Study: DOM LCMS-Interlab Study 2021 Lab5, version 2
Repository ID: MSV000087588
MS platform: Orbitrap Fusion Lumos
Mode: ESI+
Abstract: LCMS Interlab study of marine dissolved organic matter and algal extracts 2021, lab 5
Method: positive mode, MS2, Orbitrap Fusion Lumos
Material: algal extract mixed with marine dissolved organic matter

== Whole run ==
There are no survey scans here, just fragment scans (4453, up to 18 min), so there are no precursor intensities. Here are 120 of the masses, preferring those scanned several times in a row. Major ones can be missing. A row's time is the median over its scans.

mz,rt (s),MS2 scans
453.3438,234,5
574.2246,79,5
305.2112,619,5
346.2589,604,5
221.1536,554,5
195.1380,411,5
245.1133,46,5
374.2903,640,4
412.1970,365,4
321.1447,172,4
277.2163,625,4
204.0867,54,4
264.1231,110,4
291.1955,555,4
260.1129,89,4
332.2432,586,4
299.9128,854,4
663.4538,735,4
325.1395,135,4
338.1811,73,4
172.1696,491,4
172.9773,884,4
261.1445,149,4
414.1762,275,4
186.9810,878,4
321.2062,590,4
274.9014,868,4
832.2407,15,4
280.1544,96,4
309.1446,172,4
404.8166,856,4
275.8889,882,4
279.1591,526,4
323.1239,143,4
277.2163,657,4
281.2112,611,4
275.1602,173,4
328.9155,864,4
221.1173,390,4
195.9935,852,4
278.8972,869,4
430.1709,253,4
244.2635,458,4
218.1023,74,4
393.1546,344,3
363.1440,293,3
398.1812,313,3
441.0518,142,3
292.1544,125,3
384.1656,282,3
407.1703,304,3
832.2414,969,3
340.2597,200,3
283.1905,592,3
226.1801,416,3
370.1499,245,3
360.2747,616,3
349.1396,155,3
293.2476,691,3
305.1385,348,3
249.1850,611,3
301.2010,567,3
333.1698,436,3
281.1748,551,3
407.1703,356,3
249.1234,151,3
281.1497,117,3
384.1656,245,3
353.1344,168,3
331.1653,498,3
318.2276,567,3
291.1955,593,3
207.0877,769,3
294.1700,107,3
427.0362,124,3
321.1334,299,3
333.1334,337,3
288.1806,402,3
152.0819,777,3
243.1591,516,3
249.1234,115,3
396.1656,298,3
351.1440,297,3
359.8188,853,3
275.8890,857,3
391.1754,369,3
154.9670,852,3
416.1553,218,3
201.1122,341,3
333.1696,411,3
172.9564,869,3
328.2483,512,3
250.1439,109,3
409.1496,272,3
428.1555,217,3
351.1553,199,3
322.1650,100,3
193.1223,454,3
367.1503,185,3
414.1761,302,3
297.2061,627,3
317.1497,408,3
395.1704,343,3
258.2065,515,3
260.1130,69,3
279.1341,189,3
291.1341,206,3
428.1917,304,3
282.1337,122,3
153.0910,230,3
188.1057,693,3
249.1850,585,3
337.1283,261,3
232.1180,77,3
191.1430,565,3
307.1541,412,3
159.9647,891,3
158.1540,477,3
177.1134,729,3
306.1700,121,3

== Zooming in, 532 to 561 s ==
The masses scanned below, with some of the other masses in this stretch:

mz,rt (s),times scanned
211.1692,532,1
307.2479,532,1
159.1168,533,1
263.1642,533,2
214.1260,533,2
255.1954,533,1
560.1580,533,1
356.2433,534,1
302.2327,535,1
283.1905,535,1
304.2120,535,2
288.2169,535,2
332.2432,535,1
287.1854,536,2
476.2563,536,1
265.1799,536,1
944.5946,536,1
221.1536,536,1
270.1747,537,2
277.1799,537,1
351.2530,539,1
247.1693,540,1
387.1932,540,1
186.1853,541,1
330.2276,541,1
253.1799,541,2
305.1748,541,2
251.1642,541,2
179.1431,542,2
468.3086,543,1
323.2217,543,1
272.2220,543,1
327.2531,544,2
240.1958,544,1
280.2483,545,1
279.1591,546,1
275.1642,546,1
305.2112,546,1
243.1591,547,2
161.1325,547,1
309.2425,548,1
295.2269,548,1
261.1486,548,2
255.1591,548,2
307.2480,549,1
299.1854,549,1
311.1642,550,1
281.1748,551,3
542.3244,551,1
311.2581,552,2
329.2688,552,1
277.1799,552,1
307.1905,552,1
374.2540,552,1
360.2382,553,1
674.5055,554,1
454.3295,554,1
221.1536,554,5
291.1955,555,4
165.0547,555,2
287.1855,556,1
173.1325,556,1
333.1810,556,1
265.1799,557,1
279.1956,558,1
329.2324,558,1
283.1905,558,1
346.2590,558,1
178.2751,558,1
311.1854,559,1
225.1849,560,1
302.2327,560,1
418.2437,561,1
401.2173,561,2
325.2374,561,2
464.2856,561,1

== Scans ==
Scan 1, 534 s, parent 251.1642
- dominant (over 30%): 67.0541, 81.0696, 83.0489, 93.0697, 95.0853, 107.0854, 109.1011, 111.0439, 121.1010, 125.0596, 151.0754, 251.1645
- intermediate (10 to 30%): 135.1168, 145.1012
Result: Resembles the [M+H-H2O]+ spectrum of 2-Methyl-6-methylidene-9-propan-2-yl-11-oxatricyclo[6.2.1.01,5]undecan-8-ol (C=C1CC2(O)OC3(CC2C(C)C)C(C)CCC13, m/z 219.1743); the precursor differs by +O2. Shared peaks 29, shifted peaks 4. Ion formula C15H23O3+. Treat the relationship as a lead only.
Peak formulas, by exact mass:
m/z 67.0541 C5H7+ (C10H16O3 lost)
m/z 81.0696 C6H9+ (C9H14O3 lost)
m/z 83.0489 C5H7O+ (C10H16O2 lost)
m/z 93.0697 C7H9+ (C8H14O3 lost)
m/z 95.0853 C7H11+ (C8H12O3 lost)
m/z 107.0854 C8H11+ (C7H12O3 lost)
m/z 109.1011 C8H13+ (C7H10O3 lost)
m/z 111.0439 C6H7O2+ (C9H16O lost)
m/z 121.1010 C9H13+ (C6H10O3 lost)
m/z 125.0596 C7H9O2+ (C8H14O lost)
m/z 135.1168 C10H15+ (C5H8O3 lost)
m/z 145.1012 C11H13+ (C4H10O3 lost)
m/z 151.0754 C9H11O2+ (C6H12O lost)
m/z 251.1645 precursor

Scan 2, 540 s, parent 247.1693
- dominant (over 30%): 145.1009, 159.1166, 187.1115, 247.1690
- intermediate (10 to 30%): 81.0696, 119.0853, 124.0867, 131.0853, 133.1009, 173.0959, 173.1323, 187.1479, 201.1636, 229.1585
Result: The ion is C16H23O2+. Estimated probability 1.00.
Peak formulas, by exact mass:
m/z 81.0696 C6H9+ (C10H14O2 lost)
m/z 119.0853 C9H11+ (C7H12O2 lost)
m/z 131.0853 C10H11+ (C6H12O2 lost)
m/z 133.1009 C10H13+ (C6H10O2 lost)
m/z 145.1009 C11H13+ (C5H10O2 lost)
m/z 159.1166 C12H15+ (C4H8O2 lost)
m/z 173.0959 C12H13O+ (C4H10O lost)
m/z 173.1323 C13H17+ (C3H6O2 lost)
m/z 187.1115 C13H15O+ (C3H8O lost)
m/z 187.1479 C14H19+ (C2H4O2 lost)
m/z 201.1636 C15H21+ (CH2O2 lost)
m/z 229.1585 C16H21O+ (H2O lost)
m/z 247.1690 precursor

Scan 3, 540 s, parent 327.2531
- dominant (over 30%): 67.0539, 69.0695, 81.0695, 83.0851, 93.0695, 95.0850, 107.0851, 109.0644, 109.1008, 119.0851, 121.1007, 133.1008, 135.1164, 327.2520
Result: The ion is C19H35O4+. Estimated probability 1.00.
Peak formulas, by exact mass:
m/z 67.0539 C5H7+
m/z 69.0695 C5H9+
m/z 81.0695 C6H9+
m/z 83.0851 C6H11+
m/z 93.0695 C7H9+
m/z 95.0850 C7H11+
m/z 107.0851 C8H11+
m/z 109.0644 C7H9O+
m/z 109.1008 C8H13+
m/z 119.0851 C9H11+
m/z 121.1007 C9H13+
m/z 133.1008 C10H13+
m/z 135.1164 C10H15+ (C9H20O4 lost)
m/z 327.2520 precursor

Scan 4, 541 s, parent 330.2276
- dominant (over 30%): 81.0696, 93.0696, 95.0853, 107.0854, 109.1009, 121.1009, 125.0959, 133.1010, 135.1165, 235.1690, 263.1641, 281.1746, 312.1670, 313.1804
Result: Ion C17H32NO5+, likely [M+NH4]+ of C17H28O5; structure open. Estimated probability 0.92.
Peak formulas, by exact mass:
m/z 81.0696 C6H9+
m/z 93.0696 C7H9+
m/z 95.0853 C7H11+
m/z 107.0854 C8H11+
m/z 109.1009 C8H13+
m/z 121.1009 C9H13+
m/z 125.0959 C8H13O+
m/z 133.1010 C10H13+
m/z 135.1165 C10H15+ (C7H17NO5 lost)
m/z 235.1690 C15H23O2+
m/z 263.1641 C16H23O3+
m/z 281.1746 C16H25O4+

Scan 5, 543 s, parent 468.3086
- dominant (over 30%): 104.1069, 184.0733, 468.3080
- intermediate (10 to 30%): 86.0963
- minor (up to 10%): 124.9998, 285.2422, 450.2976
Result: Fragments are those of a lysophosphatidylcholine. Mass fits LPC 14:0, C22H46NO7P, as [M+H]+. Branching and the place of the chain on the backbone are not determined.
Peak formulas, by exact mass:
m/z 86.0963 C5H12N+
m/z 104.1069 C5H14NO+
m/z 184.0733 C5H15NO4P+
m/z 285.2422 C17H33O3+ (C5H14NO4P lost)
m/z 450.2976 C22H45NO6P+ (H2O lost)
m/z 468.3080 precursor

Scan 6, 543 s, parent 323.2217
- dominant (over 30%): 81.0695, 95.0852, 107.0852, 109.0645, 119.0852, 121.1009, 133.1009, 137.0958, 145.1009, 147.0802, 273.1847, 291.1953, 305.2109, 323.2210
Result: The ion is C19H31O4+. Estimated probability 1.00.
Peak formulas, by exact mass:
m/z 81.0695 C6H9+
m/z 95.0852 C7H11+
m/z 107.0852 C8H11+
m/z 109.0645 C7H9O+
m/z 119.0852 C9H11+
m/z 121.1009 C9H13+
m/z 133.1009 C10H13+ (C9H18O4 lost)
m/z 137.0958 C9H13O+ (C10H18O3 lost)
m/z 145.1009 C11H13+ (C8H18O4 lost)
m/z 147.0802 C10H11O+ (C9H20O3 lost)
m/z 273.1847 C18H25O2+
m/z 291.1953 C18H27O3+ (CH4O lost)
m/z 305.2109 C19H29O3+ (H2O lost)
m/z 323.2210 precursor

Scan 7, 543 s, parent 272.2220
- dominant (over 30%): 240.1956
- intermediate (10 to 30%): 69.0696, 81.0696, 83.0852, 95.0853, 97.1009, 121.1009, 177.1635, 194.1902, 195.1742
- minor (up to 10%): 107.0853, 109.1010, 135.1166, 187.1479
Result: The ion is C15H30NO3+. Estimated probability 1.00.
Peak formulas, by exact mass:
m/z 69.0696 C5H9+
m/z 81.0696 C6H9+ (C9H21NO3 lost)
m/z 83.0852 C6H11+ (C9H19NO3 lost)
m/z 95.0853 C7H11+ (C8H19NO3 lost)
m/z 97.1009 C7H13+ (C8H17NO3 lost)
m/z 107.0853 C8H11+
m/z 109.1010 C8H13+ (C7H17NO3 lost)
m/z 121.1009 C9H13+
m/z 135.1166 C10H15+
m/z 177.1635 C13H21+
m/z 187.1479 C14H19+
m/z 194.1902 C13H24N+ (C2H6O3 lost)
m/z 195.1742 C13H23O+ (C2H7NO2 lost)
m/z 240.1956 C14H26NO2+ (CH4O lost)

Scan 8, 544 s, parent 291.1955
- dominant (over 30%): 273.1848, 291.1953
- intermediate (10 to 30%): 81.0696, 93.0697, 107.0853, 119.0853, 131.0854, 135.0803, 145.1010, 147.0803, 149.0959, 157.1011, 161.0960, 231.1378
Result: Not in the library, but it fragments like 8-[3-oxo-2-[(E)-pent-2-enyl]cyclopenten-1-yl]octanoic acid (CCC=CCC1=C(CCCCCCCC(=O)O)CCC1=O) offset by -2.0157 = -H2. 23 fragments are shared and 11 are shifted. That gives C18H26O3 ([M+H]+). Most simply two fewer hydrogens (one more ring or double bond), position undetermined. The link is tentative.
Peak formulas, by exact mass:
m/z 81.0696 C6H9+
m/z 93.0697 C7H9+ (C11H18O3 lost)
m/z 107.0853 C8H11+ (C10H16O3 lost)
m/z 119.0853 C9H11+ (C9H16O3 lost)
m/z 131.0854 C10H11+ (C8H16O3 lost)
m/z 135.0803 C9H11O+ (C9H16O2 lost)
m/z 145.1010 C11H13+ (C7H14O3 lost)
m/z 147.0803 C10H11O+ (C8H16O2 lost)
m/z 149.0959 C10H13O+ (C8H14O2 lost)
m/z 157.1011 C12H13+ (C6H14O3 lost)
m/z 161.0960 C11H13O+ (C7H14O2 lost)
m/z 231.1378 C15H19O2+ (C3H8O lost)
m/z 273.1848 C18H25O2+ (H2O lost)
m/z 291.1953 precursor

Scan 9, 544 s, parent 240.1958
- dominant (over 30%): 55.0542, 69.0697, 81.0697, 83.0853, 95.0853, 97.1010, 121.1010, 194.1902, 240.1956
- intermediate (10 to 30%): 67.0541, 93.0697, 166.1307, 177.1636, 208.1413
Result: The ion is C14H26NO2+. Estimated probability 0.99.
Peak formulas, by exact mass:
m/z 55.0542 C4H7+ (C10H19NO2 lost)
m/z 67.0541 C5H7+ (C9H19NO2 lost)
m/z 69.0697 C5H9+ (C9H17NO2 lost)
m/z 81.0697 C6H9+ (C8H17NO2 lost)
m/z 83.0853 C6H11+ (C8H15NO2 lost)
m/z 93.0697 C7H9+ (C7H17NO2 lost)
m/z 95.0853 C7H11+ (C7H15NO2 lost)
m/z 97.1010 C7H13+ (C7H13NO2 lost)
m/z 121.1010 C9H13+ (C5H13NO2 lost)
m/z 177.1636 C13H21+ (CH5NO2 lost)
m/z 194.1902 C13H24N+ (CH2O2 lost)
m/z 240.1956 precursor

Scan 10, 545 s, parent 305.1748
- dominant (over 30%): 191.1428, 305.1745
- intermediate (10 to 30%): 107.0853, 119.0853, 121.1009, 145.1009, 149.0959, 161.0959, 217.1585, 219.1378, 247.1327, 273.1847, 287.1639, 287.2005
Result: The ion is C18H25O4+. Estimated probability 0.98.
Peak formulas, by exact mass:
m/z 107.0853 C8H11+ (C10H14O4 lost)
m/z 119.0853 C9H11+ (C9H14O4 lost)
m/z 121.1009 C9H13+ (C9H12O4 lost)
m/z 145.1009 C11H13+ (C7H12O4 lost)
m/z 149.0959 C10H13O+ (C8H12O3 lost)
m/z 161.0959 C11H13O+ (C7H12O3 lost)
m/z 191.1428 C13H19O+ (C5H6O3 lost)
m/z 217.1585 C15H21O+ (C3H4O3 lost)
m/z 219.1378 C14H19O2+ (C4H6O2 lost)
m/z 247.1327 C15H19O3+ (C3H6O lost)
m/z 287.1639 C18H23O3+ (H2O lost)
m/z 305.1745 precursor

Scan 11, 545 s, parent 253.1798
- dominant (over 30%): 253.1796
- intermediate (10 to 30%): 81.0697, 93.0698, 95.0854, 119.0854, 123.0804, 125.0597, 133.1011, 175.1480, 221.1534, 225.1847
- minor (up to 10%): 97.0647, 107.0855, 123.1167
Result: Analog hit: b-Caryophyllene oxide | C=C1CCC2OC2(C)CCC2C1CC2(C)C | [M+H]+ | delta +31.9898 | +O2. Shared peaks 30, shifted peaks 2. So [M+H]+ of C15H24O3. The formula is firmer than the structure.
Peak formulas, by exact mass:
m/z 81.0697 C6H9+ (C9H16O3 lost)
m/z 93.0698 C7H9+ (C8H16O3 lost)
m/z 95.0854 C7H11+ (C8H14O3 lost)
m/z 97.0647 C6H9O+ (C9H16O2 lost)
m/z 107.0855 C8H11+ (C7H14O3 lost)
m/z 119.0854 C9H11+ (C6H14O3 lost)
m/z 123.0804 C8H11O+ (C7H14O2 lost)
m/z 123.1167 C9H15+ (C6H10O3 lost)
m/z 125.0597 C7H9O2+ (C8H16O lost)
m/z 133.1011 C10H13+ (C5H12O3 lost)
m/z 175.1480 C13H19+ (C2H6O3 lost)
m/z 253.1796 precursor

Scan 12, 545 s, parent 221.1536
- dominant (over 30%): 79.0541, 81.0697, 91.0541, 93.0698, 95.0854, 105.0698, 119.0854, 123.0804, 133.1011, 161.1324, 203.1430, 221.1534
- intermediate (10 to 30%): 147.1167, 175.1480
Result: The ion is C14H21O2+. Estimated probability 1.00.
Peak formulas, by exact mass:
m/z 79.0541 C6H7+ (C8H14O2 lost)
m/z 81.0697 C6H9+ (C8H12O2 lost)
m/z 91.0541 C7H7+ (C7H14O2 lost)
m/z 93.0698 C7H9+ (C7H12O2 lost)
m/z 95.0854 C7H11+ (C7H10O2 lost)
m/z 105.0698 C8H9+ (C6H12O2 lost)
m/z 119.0854 C9H11+ (C5H10O2 lost)
m/z 123.0804 C8H11O+ (C6H10O lost)
m/z 133.1011 C10H13+ (C4H8O2 lost)
m/z 147.1167 C11H15+ (C3H6O2 lost)
m/z 161.1324 C12H17+ (C2H4O2 lost)
m/z 175.1480 C13H19+ (CH2O2 lost)
m/z 203.1430 C14H19O+ (H2O lost)
m/z 221.1534 precursor

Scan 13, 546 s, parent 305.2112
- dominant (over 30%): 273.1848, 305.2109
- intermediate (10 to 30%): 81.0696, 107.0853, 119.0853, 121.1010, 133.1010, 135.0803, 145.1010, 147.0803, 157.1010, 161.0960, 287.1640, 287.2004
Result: The ion is C19H29O3+. Estimated probability 1.00.
Peak formulas, by exact mass:
m/z 81.0696 C6H9+
m/z 107.0853 C8H11+ (C11H18O3 lost)
m/z 119.0853 C9H11+ (C10H18O3 lost)
m/z 121.1010 C9H13+ (C10H16O3 lost)
m/z 133.1010 C10H13+ (C9H16O3 lost)
m/z 135.0803 C9H11O+ (C10H18O2 lost)
m/z 145.1010 C11H13+ (C8H16O3 lost)
m/z 147.0803 C10H11O+ (C9H18O2 lost)
m/z 157.1010 C12H13+ (C7H16O3 lost)
m/z 161.0960 C11H13O+ (C8H16O2 lost)
m/z 273.1848 C18H25O2+ (CH4O lost)
m/z 287.2004 C19H27O2+ (H2O lost)
m/z 305.2109 precursor

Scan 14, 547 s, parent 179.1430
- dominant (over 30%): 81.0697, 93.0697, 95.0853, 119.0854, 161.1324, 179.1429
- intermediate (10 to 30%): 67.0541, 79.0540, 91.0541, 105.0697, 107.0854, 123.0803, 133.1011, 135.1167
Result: The ion is C12H19O+. Estimated probability 1.00.
Peak formulas, by exact mass:
m/z 67.0541 C5H7+ (C7H12O lost)
m/z 79.0540 C6H7+ (C6H12O lost)
m/z 81.0697 C6H9+ (C6H10O lost)
m/z 91.0541 C7H7+ (C5H12O lost)
m/z 93.0697 C7H9+ (C5H10O lost)
m/z 95.0853 C7H11+ (C5H8O lost)
m/z 105.0697 C8H9+ (C4H10O lost)
m/z 107.0854 C8H11+ (C4H8O lost)
m/z 119.0854 C9H11+ (C3H8O lost)
m/z 123.0803 C8H11O+ (C4H8 lost)
m/z 133.1011 C10H13+ (C2H6O lost)
m/z 135.1167 C10H15+ (C2H4O lost)
m/z 161.1324 C12H17+ (H2O lost)
m/z 179.1429 precursor

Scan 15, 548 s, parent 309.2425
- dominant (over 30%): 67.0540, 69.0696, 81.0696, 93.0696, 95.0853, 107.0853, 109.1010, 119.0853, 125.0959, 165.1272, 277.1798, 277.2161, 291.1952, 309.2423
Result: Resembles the [M+H]+ spectrum of FA 18:3;O (m/z 295.2268); the precursor differs by +CH2. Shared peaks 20, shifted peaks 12. Ion C19H33O3+, neutral C19H32O3. Treat the relationship as a lead only.
Peak formulas, by exact mass:
m/z 67.0540 C5H7+
m/z 69.0696 C5H9+
m/z 81.0696 C6H9+
m/z 93.0696 C7H9+
m/z 95.0853 C7H11+
m/z 107.0853 C8H11+
m/z 109.1010 C8H13+
m/z 119.0853 C9H11+ (C10H22O3 lost)
m/z 125.0959 C8H13O+ (C11H20O2 lost)
m/z 165.1272 C11H17O+ (C8H16O2 lost)
m/z 277.2161 C18H29O2+ (CH4O lost)
m/z 309.2423 precursor

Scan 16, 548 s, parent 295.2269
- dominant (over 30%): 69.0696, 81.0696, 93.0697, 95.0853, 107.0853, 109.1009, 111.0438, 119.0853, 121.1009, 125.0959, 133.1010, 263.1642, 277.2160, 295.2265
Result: The ion is C18H31O3+. Estimated probability 1.00.
Peak formulas, by exact mass:
m/z 69.0696 C5H9+
m/z 81.0696 C6H9+
m/z 93.0697 C7H9+
m/z 95.0853 C7H11+
m/z 107.0853 C8H11+ (C10H20O3 lost)
m/z 109.1009 C8H13+ (C10H18O3 lost)
m/z 111.0438 C6H7O2+ (C12H24O lost)
m/z 119.0853 C9H11+ (C9H20O3 lost)
m/z 121.1009 C9H13+ (C9H18O3 lost)
m/z 125.0959 C8H13O+ (C10H18O2 lost)
m/z 133.1010 C10H13+ (C8H18O3 lost)
m/z 277.2160 C18H29O2+ (H2O lost)
m/z 295.2265 precursor

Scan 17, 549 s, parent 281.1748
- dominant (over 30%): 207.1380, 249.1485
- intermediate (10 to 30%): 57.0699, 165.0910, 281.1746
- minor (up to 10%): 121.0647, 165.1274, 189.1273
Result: Level 3: related to the [M+H]+ ion of Methyl jasmonate, CCC=CCC1C(=O)CCC1CC(=O)OC, with +C3H4O (+56.0262 Da). (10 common, 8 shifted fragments) That gives C16H24O4 ([M+H]+). The scaffold is a hypothesis.
Peak formulas, by exact mass:
m/z 57.0699 C4H9+
m/z 165.0910 C10H13O2+ (C6H12O2 lost)
m/z 165.1274 C11H17O+ (C5H8O3 lost)
m/z 189.1273 C13H17O+ (C3H8O3 lost)
m/z 207.1380 C13H19O2+ (C3H6O2 lost)
m/z 249.1485 C15H21O3+ (CH4O lost)
m/z 281.1746 precursor

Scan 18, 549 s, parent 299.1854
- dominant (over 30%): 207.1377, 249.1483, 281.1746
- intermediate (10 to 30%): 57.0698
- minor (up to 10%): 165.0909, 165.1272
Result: The ion is C16H27O5+. Estimated probability 1.00.
Peak formulas, by exact mass:
m/z 57.0698 C4H9+
m/z 165.0909 C10H13O2+ (C6H14O3 lost)
m/z 207.1377 C13H19O2+ (C3H8O3 lost)
m/z 249.1483 C15H21O3+
m/z 281.1746 C16H25O4+ (H2O lost)

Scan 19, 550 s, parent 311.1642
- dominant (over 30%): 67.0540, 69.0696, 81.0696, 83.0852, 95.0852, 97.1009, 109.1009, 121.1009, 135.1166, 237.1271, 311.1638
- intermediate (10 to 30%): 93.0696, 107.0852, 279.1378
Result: The ion is C20H23O3+. Estimated probability 0.97.
Peak formulas, by exact mass:
m/z 67.0540 C5H7+
m/z 69.0696 C5H9+
m/z 81.0696 C6H9+
m/z 83.0852 C6H11+
m/z 93.0696 C7H9+
m/z 95.0852 C7H11+
m/z 97.1009 C7H13+
m/z 107.0852 C8H11+
m/z 109.1009 C8H13+
m/z 121.1009 C9H13+ (C11H10O3 lost)
m/z 135.1166 C10H15+ (C10H8O3 lost)
m/z 237.1271 C17H17O+ (C3H6O2 lost)
m/z 279.1378 C19H19O2+ (CH4O lost)
m/z 311.1638 precursor

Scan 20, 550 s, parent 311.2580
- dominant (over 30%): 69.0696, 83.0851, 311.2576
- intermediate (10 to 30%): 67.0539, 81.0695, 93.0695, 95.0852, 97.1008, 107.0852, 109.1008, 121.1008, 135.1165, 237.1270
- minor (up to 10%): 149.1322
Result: The ion is C19H35O3+. Estimated probability 1.00.
Peak formulas, by exact mass:
m/z 67.0539 C5H7+
m/z 69.0696 C5H9+
m/z 81.0695 C6H9+
m/z 83.0851 C6H11+
m/z 93.0695 C7H9+
m/z 95.0852 C7H11+
m/z 97.1008 C7H13+
m/z 107.0852 C8H11+
m/z 109.1008 C8H13+
m/z 121.1008 C9H13+ (C10H22O3 lost)
m/z 135.1165 C10H15+ (C9H20O3 lost)
m/z 149.1322 C11H17+ (C8H18O3 lost)
m/z 311.2576 precursor

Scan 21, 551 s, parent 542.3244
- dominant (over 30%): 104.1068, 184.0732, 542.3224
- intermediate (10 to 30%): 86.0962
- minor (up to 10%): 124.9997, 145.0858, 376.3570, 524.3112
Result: LPC 20:5, C28H48NO7P, [M+H]+; lysophosphatidylcholine by its class-specific fragments. Double-bond position and branching are not determined.
Peak formulas, by exact mass:
m/z 86.0962 C5H12N+
m/z 104.1068 C5H14NO+
m/z 124.9997 C2H6O4P+
m/z 145.0858 C7H13O3+
m/z 184.0732 C5H15NO4P+
m/z 376.3570 C25H46NO+ (C3H3O6P lost)
m/z 524.3112 C28H47NO6P+ (H2O lost)
m/z 542.3224 precursor

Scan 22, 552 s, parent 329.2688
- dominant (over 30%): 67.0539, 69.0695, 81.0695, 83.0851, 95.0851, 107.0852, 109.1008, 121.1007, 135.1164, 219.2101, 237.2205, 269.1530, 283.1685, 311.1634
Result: The ion is C19H37O4+. Estimated probability 1.00.
Peak formulas, by exact mass:
m/z 67.0539 C5H7+
m/z 69.0695 C5H9+
m/z 81.0695 C6H9+
m/z 83.0851 C6H11+
m/z 95.0851 C7H11+
m/z 107.0852 C8H11+
m/z 109.1008 C8H13+
m/z 121.1007 C9H13+
m/z 135.1164 C10H15+
m/z 219.2101 C16H27+
m/z 237.2205 C16H29O+ (C3H8O3 lost)

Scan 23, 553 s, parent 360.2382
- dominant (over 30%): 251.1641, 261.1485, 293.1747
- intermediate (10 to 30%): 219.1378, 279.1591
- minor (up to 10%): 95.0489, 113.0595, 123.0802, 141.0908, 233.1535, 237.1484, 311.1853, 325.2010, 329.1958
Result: Ion C18H34NO6+, likely [M+NH4]+ of C18H30O6; structure open. Estimated probability 1.00.
Peak formulas, by exact mass:
m/z 95.0489 C6H7O+
m/z 113.0595 C6H9O2+
m/z 123.0802 C8H11O+
m/z 141.0908 C8H13O2+
m/z 233.1535 C15H21O2+
m/z 251.1641 C15H23O3+
m/z 261.1485 C16H21O3+
m/z 279.1591 C16H23O4+
m/z 293.1747 C17H25O4+
m/z 311.1853 C17H27O5+
m/z 325.2010 C18H29O5+ (H2O + NH3 lost)
m/z 329.1958 C17H29O6+ (CH5N lost)

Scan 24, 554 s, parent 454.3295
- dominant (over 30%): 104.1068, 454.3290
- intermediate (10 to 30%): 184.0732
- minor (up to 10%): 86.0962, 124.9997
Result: Likely the lipid LPC O-14:0 (C22H48NO6P, [M+H]+). Estimated probability 0.74.
Peak formulas, by exact mass:
m/z 86.0962 C5H12N+
m/z 104.1068 C5H14NO+
m/z 124.9997 C2H6O4P+
m/z 184.0732 C5H15NO4P+
m/z 454.3290 precursor

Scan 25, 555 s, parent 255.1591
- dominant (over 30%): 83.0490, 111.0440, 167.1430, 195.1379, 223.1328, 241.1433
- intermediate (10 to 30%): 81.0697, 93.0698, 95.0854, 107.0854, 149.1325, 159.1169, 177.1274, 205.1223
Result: Ion C14H23O4+, likely [M+H]+ of C14H22O4; structure open. Estimated probability 0.80.
Peak formulas, by exact mass:
m/z 81.0697 C6H9+ (C8H14O4 lost)
m/z 83.0490 C5H7O+ (C9H16O3 lost)
m/z 93.0698 C7H9+ (C7H14O4 lost)
m/z 95.0854 C7H11+ (C7H12O4 lost)
m/z 107.0854 C8H11+ (C6H12O4 lost)
m/z 111.0440 C6H7O2+ (C8H16O2 lost)
m/z 149.1325 C11H17+ (C3H6O4 lost)
m/z 159.1169 C12H15+
m/z 167.1430 C11H19O+ (C3H4O3 lost)
m/z 177.1274 C12H17O+ (C2H6O3 lost)
m/z 195.1379 C12H19O2+ (C2H4O2 lost)
m/z 205.1223 C13H17O2+
m/z 223.1328 C13H19O3+ (CH4O lost)
m/z 241.1433 C13H21O4+ (CH2 lost)

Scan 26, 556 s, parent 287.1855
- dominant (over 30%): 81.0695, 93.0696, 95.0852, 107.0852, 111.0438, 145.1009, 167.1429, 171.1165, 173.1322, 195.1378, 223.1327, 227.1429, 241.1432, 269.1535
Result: Ion C15H27O5+, likely [M+H]+ of C15H26O5; structure open. Estimated probability 0.87.
Peak formulas, by exact mass:
m/z 81.0695 C6H9+
m/z 93.0696 C7H9+ (C8H18O5 lost)
m/z 95.0852 C7H11+ (C8H16O5 lost)
m/z 107.0852 C8H11+ (C7H16O5 lost)
m/z 111.0438 C6H7O2+ (C9H20O3 lost)
m/z 145.1009 C11H13+
m/z 167.1429 C11H19O+ (C4H8O4 lost)
m/z 171.1165 C13H15+
m/z 173.1322 C13H17+
m/z 195.1378 C12H19O2+ (C3H8O3 lost)
m/z 223.1327 C13H19O3+
m/z 241.1432 C13H21O4+ (C2H6O lost)

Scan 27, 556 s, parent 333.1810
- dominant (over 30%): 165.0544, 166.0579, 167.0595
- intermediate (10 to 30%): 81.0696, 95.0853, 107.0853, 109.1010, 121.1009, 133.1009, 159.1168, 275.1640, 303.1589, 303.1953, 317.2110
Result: Reads as calcium adduct ion (CaC12H29N4O4+). Estimated probability 0.52.

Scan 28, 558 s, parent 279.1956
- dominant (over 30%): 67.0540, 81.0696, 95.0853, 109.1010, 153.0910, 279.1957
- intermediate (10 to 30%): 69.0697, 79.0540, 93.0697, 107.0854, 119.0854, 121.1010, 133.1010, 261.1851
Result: The ion is C17H27O3+. Estimated probability 1.00.
Peak formulas, by exact mass:
m/z 67.0540 C5H7+
m/z 69.0697 C5H9+
m/z 79.0540 C6H7+
m/z 81.0696 C6H9+ (C11H18O3 lost)
m/z 93.0697 C7H9+ (C10H18O3 lost)
m/z 95.0853 C7H11+ (C10H16O3 lost)
m/z 107.0854 C8H11+ (C9H16O3 lost)
m/z 109.1010 C8H13+ (C9H14O3 lost)
m/z 119.0854 C9H11+ (C8H16O3 lost)
m/z 121.1010 C9H13+ (C8H14O3 lost)
m/z 133.1010 C10H13+ (C7H14O3 lost)
m/z 153.0910 C9H13O2+ (C8H14O lost)
m/z 261.1851 C17H25O2+ (H2O lost)
m/z 279.1957 precursor

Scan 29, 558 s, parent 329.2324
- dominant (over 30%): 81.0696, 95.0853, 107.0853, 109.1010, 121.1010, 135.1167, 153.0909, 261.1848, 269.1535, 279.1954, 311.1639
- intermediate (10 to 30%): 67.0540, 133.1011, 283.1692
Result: Ion C18H33O5+, likely [M+H]+ of C18H32O5; structure open. Estimated probability 0.84.
Peak formulas, by exact mass:
m/z 67.0540 C5H7+
m/z 81.0696 C6H9+
m/z 95.0853 C7H11+
m/z 107.0853 C8H11+
m/z 109.1010 C8H13+
m/z 121.1010 C9H13+
m/z 133.1011 C10H13+
m/z 135.1167 C10H15+ (C8H18O5 lost)
m/z 153.0909 C9H13O2+ (C9H20O3 lost)
m/z 261.1848 C17H25O2+
m/z 279.1954 C17H27O3+

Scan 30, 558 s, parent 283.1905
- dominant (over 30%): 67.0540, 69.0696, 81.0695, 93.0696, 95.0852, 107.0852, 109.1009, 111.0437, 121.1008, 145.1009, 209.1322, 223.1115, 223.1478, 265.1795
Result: The ion is C16H27O4+. Estimated probability 0.99.
Peak formulas, by exact mass:
m/z 67.0540 C5H7+
m/z 69.0696 C5H9+
m/z 81.0695 C6H9+
m/z 93.0696 C7H9+ (C9H18O4 lost)
m/z 95.0852 C7H11+ (C9H16O4 lost)
m/z 107.0852 C8H11+ (C8H16O4 lost)
m/z 109.1009 C8H13+ (C8H14O4 lost)
m/z 111.0437 C6H7O2+ (C10H20O2 lost)
m/z 121.1008 C9H13+ (C7H14O4 lost)
m/z 145.1009 C11H13+
m/z 265.1795 C16H25O3+ (H2O lost)

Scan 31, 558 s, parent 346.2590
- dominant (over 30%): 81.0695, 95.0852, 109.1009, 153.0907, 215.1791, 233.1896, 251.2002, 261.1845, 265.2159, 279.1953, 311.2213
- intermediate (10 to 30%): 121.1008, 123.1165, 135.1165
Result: Elutes with scan 29, and the two masses fit one molecule, C18H32O5, as [M+H]+ there and [M+NH4]+ here. The ion is then C18H36NO5+.
Peak formulas, by exact mass:
m/z 81.0695 C6H9+
m/z 95.0852 C7H11+
m/z 109.1009 C8H13+
m/z 121.1008 C9H13+
m/z 123.1165 C9H15+
m/z 135.1165 C10H15+
m/z 153.0907 C9H13O2+
m/z 215.1791 C16H23+
m/z 233.1896 C16H25O+
m/z 251.2002 C16H27O2+
m/z 261.1845 C17H25O2+
m/z 265.2159 C17H29O2+
m/z 279.1953 C17H27O3+
m/z 311.2213 C18H31O4+ (H2O + NH3 lost)

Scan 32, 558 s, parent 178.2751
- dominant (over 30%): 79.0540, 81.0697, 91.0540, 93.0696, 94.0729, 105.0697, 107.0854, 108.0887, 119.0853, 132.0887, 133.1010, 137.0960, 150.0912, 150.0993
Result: No formula scored well. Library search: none.

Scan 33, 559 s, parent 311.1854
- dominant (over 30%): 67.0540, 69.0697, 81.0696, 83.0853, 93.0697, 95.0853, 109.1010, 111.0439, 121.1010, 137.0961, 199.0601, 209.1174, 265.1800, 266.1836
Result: Ion formula probably C17H27O5+. Estimated probability 0.89.
Peak formulas, by exact mass:
m/z 67.0540 C5H7+
m/z 69.0697 C5H9+
m/z 81.0696 C6H9+
m/z 83.0853 C6H11+
m/z 93.0697 C7H9+
m/z 95.0853 C7H11+
m/z 109.1010 C8H13+
m/z 111.0439 C6H7O2+
m/z 121.1010 C9H13+ (C8H14O5 lost)
m/z 137.0961 C9H13O+ (C8H14O4 lost)
m/z 199.0601 C9H11O5+ (C8H16 lost)
m/z 209.1174 C12H17O3+ (C5H10O2 lost)
m/z 265.1800 C16H25O3+ (CH2O2 lost)

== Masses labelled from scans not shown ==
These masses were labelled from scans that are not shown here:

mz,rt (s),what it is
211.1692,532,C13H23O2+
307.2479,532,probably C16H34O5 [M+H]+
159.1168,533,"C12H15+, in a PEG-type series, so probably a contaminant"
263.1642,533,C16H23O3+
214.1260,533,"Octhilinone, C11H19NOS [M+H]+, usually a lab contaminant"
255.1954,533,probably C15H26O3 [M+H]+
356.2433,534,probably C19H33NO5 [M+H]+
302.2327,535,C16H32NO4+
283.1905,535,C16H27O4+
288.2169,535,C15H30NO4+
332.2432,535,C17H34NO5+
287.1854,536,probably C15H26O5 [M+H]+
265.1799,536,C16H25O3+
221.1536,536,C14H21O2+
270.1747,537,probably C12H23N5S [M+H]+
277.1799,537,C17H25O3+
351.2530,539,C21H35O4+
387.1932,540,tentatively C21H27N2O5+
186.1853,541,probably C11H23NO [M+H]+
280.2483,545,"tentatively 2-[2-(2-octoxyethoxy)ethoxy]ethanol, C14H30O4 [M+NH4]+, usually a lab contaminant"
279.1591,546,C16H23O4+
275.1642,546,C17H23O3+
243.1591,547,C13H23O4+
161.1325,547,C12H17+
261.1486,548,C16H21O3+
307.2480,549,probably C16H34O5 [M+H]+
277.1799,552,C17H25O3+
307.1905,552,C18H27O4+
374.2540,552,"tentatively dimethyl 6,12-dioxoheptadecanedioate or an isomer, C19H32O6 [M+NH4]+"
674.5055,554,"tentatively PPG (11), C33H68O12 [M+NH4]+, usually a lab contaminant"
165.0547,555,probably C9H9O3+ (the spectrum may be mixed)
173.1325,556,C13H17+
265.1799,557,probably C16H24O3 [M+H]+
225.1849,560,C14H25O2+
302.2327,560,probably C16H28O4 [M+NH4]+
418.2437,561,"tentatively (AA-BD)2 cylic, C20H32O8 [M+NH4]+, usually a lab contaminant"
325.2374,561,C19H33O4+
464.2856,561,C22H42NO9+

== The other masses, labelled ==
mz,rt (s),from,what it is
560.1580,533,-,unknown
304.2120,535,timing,probably [M+NH4]+ of the molecule that gives 287.1854 (C15H26O5)
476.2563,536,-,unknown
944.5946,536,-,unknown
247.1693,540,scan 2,"C16H23O2+, in a PEG-type series, so probably a contaminant"
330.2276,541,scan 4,probably C17H28O5 [M+NH4]+
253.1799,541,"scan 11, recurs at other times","probably C15H24O3 [M+H]+ (perhaps background, or a peak's tail)"
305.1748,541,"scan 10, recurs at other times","C18H25O4+ (perhaps background, or a peak's tail)"
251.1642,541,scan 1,C15H23O3+
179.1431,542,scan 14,C12H19O+
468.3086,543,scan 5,"LPC 14:0, C22H46NO7P [M+H]+"
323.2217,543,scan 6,C19H31O4+
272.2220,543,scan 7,C15H30NO3+
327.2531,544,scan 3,C19H35O4+
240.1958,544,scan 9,C14H26NO2+
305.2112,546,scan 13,C19H29O3+
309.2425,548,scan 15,probably C19H32O3 [M+H]+
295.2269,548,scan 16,C18H31O3+
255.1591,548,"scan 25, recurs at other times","probably C14H22O4 [M+H]+ (perhaps background, or a peak's tail)"
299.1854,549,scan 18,C16H27O5+
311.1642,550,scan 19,C20H23O3+
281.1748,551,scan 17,probably C16H24O4 [M+H]+
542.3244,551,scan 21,"LPC 20:5, C28H48NO7P [M+H]+"
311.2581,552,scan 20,C19H35O3+
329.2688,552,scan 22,C19H37O4+
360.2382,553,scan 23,probably C18H30O6 [M+NH4]+
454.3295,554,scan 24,"likely LPC O-14:0, C22H48NO6P [M+H]+"
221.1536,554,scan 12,C14H21O2+
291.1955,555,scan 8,"probably C18H26O3 [M+H]+, in a PEG-type series, so probably a contaminant"
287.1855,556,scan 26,probably C15H26O5 [M+H]+
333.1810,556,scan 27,probably a calcium adduct ion
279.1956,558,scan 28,C17H27O3+
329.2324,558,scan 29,probably C18H32O5 [M+H]+
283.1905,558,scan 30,C16H27O4+
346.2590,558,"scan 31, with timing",probably [M+NH4]+ of the molecule that gives 329.2324 (C18H32O5)
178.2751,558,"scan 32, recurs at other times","unknown (perhaps background, or a peak's tail)"
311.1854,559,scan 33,tentatively C17H27O5+
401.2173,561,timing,"probably [M+H]+ of the molecule that gives 418.2437 (tentatively (AA-BD)2 cylic), usually a lab contaminant"

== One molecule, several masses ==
- At 536 s, 2 masses probably come from one molecule, C15H26O5: 287.1854 [M+H]+ and 304.2120 [M+NH4]+.
- At 558 s, 2 masses probably come from one molecule, C18H32O5: 329.2324 [M+H]+ and 346.2590 [M+NH4]+.
- At 561 s, 2 masses probably come from one molecule, tentatively (AA-BD)2 cylic (C20H32O8), usually a lab contaminant: 418.2437 [M+NH4]+ and 401.2173 [M+H]+.